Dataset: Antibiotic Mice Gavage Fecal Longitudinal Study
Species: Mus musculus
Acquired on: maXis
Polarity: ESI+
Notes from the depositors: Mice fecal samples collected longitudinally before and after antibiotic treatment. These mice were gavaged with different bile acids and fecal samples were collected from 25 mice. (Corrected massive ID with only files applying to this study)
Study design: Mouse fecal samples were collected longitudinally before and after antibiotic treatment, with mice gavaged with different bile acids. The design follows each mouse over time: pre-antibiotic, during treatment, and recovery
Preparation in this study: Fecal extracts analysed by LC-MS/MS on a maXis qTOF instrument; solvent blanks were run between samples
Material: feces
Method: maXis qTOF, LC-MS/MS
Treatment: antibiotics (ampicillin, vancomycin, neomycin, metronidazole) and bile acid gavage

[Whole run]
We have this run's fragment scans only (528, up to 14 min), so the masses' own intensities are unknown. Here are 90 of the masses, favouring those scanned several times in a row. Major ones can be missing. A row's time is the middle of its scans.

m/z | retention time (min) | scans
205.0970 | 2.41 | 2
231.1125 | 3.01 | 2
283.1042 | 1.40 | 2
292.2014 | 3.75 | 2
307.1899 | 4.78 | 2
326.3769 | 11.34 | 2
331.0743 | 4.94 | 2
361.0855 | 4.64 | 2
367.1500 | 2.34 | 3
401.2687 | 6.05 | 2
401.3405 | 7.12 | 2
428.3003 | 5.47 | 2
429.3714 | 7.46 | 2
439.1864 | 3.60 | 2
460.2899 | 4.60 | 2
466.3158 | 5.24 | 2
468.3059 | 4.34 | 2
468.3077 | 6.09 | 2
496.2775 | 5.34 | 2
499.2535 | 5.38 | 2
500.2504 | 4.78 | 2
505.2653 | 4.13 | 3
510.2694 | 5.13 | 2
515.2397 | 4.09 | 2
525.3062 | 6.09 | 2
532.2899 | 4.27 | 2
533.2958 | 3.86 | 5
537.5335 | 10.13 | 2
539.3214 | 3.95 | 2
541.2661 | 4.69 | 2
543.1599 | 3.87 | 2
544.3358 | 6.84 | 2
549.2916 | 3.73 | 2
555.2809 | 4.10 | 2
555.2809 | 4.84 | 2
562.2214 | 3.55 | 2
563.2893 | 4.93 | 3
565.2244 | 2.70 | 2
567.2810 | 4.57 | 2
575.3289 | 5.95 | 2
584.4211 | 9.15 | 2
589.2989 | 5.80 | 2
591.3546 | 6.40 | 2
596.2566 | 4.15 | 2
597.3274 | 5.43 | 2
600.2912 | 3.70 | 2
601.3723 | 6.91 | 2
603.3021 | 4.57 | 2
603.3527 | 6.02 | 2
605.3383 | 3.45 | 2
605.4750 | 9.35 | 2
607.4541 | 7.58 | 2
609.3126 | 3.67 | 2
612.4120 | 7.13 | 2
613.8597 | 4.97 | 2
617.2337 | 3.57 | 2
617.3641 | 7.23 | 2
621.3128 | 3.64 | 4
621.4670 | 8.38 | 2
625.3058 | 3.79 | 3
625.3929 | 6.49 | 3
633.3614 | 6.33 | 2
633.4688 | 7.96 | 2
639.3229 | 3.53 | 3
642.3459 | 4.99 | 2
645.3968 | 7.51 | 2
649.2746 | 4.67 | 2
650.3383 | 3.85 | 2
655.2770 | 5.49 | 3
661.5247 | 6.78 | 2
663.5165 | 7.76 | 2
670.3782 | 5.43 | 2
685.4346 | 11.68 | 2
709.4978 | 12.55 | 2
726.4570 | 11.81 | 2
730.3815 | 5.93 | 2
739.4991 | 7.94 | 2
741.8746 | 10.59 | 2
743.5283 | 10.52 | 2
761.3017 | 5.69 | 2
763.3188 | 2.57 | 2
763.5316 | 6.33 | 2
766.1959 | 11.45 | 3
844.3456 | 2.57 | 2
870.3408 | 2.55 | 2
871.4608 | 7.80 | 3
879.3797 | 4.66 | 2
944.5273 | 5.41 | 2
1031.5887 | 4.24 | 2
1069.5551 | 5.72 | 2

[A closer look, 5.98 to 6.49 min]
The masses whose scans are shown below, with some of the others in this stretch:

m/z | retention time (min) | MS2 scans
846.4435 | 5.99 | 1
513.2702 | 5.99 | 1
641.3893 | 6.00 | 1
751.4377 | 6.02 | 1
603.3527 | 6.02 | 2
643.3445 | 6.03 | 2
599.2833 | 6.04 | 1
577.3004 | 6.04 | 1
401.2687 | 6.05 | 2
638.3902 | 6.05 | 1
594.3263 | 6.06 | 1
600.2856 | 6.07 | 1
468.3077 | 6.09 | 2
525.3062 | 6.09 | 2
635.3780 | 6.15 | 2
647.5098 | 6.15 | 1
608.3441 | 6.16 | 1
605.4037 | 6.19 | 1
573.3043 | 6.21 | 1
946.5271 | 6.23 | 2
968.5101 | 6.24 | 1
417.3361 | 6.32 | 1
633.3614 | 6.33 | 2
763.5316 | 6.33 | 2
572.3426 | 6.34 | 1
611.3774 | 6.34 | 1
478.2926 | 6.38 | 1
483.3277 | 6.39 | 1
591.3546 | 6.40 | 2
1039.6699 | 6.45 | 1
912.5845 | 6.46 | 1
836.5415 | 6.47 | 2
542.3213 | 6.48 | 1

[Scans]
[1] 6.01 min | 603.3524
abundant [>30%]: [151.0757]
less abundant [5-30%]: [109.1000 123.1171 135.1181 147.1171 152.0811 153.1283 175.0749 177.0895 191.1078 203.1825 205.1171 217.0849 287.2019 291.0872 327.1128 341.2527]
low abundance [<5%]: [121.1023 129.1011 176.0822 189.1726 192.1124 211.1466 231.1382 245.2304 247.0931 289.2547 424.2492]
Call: Best ion formula, uncertain: C34H51O9+. A better scan would help confirm this. (p = 0.78)

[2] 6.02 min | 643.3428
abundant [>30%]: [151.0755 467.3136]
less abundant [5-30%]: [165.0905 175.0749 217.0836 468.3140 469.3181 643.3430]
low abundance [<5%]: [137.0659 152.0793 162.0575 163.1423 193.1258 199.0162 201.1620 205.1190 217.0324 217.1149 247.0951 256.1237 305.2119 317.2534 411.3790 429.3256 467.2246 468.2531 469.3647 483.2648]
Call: Neutral losses: C6H8O6 to 467.3136. Ion C34H52NaO10+, likely [M+Na]+ of C34H52O10; structure open. (p = 0.81)

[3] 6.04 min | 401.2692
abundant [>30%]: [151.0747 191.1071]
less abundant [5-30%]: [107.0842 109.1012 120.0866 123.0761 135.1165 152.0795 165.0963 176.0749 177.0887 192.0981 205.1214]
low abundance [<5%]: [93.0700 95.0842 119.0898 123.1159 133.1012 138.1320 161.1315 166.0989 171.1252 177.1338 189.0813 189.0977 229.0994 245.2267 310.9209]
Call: Ion C25H37O4+, likely [M+H]+ of C25H36O4; structure open. (p = 0.80).
Candidates for C25H36O4 [M+H]+, with the chance of each: 11'-carboxy-gamma-tocotrienol, CC(=CCCC1(C)CCc2cc(O)c(C)c(C)c2O1)CCC=C(C)CCC(=O)O: 22%; not listed: 78%

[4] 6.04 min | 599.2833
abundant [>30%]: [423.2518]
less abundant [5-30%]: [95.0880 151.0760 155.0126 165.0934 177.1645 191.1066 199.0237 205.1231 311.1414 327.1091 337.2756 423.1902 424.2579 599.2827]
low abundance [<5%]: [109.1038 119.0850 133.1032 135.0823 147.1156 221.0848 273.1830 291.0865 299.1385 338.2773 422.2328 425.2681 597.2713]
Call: Neutral losses: C6H8O6 to 423.2518. Best ion formula, uncertain: C31H44NaO10+. A better scan would help confirm this. (p = 0.75)

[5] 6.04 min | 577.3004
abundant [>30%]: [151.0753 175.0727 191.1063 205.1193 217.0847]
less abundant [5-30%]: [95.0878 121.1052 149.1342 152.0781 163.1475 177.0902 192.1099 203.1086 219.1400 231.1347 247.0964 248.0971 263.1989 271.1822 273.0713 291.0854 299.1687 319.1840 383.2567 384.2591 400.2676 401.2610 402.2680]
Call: Best ion formula, uncertain: C31H45O10+. (p = 0.63)

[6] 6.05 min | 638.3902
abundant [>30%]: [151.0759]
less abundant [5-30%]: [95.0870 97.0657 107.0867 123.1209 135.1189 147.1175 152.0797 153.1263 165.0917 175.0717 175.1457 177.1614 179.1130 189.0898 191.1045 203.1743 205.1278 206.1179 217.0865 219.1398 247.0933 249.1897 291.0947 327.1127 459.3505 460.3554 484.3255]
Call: Appears at about the same time as scan 2, and together they fit one molecule, C34H52O10, as [M+Na]+ there and [M+NH4]+ here. That would make the ion C34H56NO10+.

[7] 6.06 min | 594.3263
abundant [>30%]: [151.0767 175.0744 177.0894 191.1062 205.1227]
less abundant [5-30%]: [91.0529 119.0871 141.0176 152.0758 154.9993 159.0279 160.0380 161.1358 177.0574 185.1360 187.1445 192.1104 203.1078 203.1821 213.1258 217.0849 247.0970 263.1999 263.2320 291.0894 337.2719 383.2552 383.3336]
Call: Fragments: 205.1227 C13H17O2+, 191.1062 C12H15O2+. Best ion formula, uncertain: C31H48NO10+. (p = 0.53)

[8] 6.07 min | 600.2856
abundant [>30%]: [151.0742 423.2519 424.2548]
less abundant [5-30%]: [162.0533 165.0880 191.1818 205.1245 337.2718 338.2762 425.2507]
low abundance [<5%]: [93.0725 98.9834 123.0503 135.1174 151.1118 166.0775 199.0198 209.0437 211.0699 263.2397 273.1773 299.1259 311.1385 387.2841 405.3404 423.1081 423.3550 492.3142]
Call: Best ion formula, uncertain: C31H44NaO10+. The selected precursor is its M+1 isotope peak. (p = 0.78)

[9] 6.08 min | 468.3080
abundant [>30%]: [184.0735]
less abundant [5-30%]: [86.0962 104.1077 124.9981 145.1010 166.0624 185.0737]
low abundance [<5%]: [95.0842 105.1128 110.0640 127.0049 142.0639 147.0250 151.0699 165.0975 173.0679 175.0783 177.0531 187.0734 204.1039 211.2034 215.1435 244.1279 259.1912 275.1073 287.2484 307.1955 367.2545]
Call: Level 3: LPC 14:0 | C22H46NO7P | [M+H]+. Branching and the place of the chain on the backbone are not determined.

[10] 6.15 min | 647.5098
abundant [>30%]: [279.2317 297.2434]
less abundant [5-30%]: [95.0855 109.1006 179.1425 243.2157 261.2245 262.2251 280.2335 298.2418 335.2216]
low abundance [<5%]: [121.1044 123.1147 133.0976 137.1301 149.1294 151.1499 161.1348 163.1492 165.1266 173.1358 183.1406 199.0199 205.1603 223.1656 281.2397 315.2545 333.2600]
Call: Best ion formula, uncertain: C36H71O9+. (p = 0.57)

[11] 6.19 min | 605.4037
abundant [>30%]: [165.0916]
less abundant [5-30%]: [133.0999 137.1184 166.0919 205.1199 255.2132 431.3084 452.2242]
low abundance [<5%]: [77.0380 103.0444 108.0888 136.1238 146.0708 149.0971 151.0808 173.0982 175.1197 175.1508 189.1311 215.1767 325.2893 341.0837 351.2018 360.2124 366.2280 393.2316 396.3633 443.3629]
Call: Ion C35H57O8+, likely [M+H]+ of C35H56O8; structure open. (p = 0.70) Class: Prenol lipids.

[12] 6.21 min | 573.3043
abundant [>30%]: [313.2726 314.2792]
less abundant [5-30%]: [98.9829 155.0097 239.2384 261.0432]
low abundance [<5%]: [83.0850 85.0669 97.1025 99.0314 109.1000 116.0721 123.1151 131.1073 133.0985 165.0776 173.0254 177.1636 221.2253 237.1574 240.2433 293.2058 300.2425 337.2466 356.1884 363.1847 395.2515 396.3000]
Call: Likely the lipid LPI 16:0 (C25H49O12P, [M+H]+). (p = 0.83)

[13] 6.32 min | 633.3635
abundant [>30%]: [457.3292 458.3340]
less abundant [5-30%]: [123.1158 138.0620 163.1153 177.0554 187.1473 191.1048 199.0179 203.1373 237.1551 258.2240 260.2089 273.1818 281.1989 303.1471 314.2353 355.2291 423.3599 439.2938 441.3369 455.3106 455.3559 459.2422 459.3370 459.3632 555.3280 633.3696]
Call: Neutral losses: C6H8O6 to 457.3292. Ion C33H54NaO10+, likely [M+Na]+ of C33H54O10; structure open. A better scan would help confirm this. (p = 0.70)

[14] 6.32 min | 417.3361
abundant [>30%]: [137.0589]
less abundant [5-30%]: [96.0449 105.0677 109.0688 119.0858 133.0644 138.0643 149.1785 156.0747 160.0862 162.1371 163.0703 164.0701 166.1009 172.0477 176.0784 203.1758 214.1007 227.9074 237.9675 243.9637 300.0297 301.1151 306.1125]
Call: Assigned product ions: 137.0589 C8H9O2+, 133.0644 C9H9O+, 119.0858 C9H11+. Best ion formula, uncertain: C27H45O3+. (p = 0.76)

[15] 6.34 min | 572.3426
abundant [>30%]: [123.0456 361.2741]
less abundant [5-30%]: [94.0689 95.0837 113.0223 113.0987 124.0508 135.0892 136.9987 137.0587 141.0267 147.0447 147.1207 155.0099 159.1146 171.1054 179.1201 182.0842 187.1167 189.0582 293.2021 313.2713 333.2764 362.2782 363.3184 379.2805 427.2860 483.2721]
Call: Best ion formula, uncertain: C29H50NO10+. Another ion of the same compound would help confirm this. (p = 0.54)

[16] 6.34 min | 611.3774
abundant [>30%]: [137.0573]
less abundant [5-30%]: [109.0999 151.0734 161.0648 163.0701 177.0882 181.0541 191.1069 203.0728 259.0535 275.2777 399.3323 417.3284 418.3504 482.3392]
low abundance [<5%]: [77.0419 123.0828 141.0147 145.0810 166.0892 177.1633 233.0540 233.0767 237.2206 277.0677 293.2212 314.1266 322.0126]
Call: Elutes with scan 13, and together they fit one molecule, C33H54O10, as [M+Na]+ there and [M+H]+ here. That would make the ion C33H55O10+.

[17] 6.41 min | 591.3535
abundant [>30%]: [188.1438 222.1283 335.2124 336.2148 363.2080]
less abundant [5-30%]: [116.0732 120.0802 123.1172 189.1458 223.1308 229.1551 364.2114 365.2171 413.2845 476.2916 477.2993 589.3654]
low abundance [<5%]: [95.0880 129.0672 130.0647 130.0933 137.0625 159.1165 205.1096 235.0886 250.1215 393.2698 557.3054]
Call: Best ion formula, uncertain: C34H47N4O5+. (p = 0.63)

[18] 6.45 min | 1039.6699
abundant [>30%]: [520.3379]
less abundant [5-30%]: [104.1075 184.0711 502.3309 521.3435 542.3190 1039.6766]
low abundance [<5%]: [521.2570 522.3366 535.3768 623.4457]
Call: Best ion formula, uncertain: C52H101N2O14P2+. A better scan would help confirm this. Some main peaks are unassigned, so the spectrum may be mixed.

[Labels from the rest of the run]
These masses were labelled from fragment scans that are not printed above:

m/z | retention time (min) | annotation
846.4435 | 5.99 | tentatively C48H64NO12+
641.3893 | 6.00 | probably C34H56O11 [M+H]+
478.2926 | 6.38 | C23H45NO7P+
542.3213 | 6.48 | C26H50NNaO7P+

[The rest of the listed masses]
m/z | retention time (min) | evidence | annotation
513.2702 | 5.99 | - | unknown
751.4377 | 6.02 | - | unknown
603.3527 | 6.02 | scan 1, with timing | probably [M+H-H2O]+ of the molecule that gives 643.3445 (C34H52O10)
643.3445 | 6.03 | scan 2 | probably C34H52O10 [M+Na]+
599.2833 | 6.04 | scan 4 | tentatively C31H44NaO10+
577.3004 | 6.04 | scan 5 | tentatively C31H45O10+
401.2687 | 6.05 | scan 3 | probably C25H36O4 [M+H]+
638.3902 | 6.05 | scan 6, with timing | probably [M+NH4]+ of the molecule that gives 643.3445 (C34H52O10)
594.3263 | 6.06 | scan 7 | tentatively C31H48NO10+
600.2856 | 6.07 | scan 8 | perhaps an isotope peak of C31H44NaO10+
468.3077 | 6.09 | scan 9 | LPC 14:0, C22H46NO7P [M+H]+
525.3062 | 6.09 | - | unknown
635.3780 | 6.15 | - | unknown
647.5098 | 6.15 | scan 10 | tentatively C36H71O9+
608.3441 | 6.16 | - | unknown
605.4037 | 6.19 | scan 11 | probably C35H56O8 [M+H]+
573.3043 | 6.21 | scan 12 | likely LPI 16:0, C25H49O12P [M+H]+
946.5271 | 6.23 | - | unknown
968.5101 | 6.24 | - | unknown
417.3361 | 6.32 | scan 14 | tentatively C27H45O3+
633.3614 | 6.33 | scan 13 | probably C33H54O10 [M+Na]+
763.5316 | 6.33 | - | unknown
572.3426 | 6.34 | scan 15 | tentatively C29H50NO10+
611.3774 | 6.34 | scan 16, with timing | probably [M+H]+ of the molecule that gives 633.3614 (C33H54O10)
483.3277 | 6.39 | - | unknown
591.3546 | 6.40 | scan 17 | tentatively C34H47N4O5+
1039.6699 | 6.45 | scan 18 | tentatively C52H101N2O14P2+ (the spectrum may be mixed)
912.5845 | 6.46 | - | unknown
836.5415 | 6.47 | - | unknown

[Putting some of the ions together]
- At 6.03 min, 3 masses probably come from one molecule, C34H52O10: 643.3445 [M+Na]+, 638.3902 [M+NH4]+ and 603.3527 [M+H-H2O]+.
- At 6.33 min, 2 masses probably come from one molecule, C33H54O10: 633.3614 [M+Na]+ and 611.3774 [M+H]+.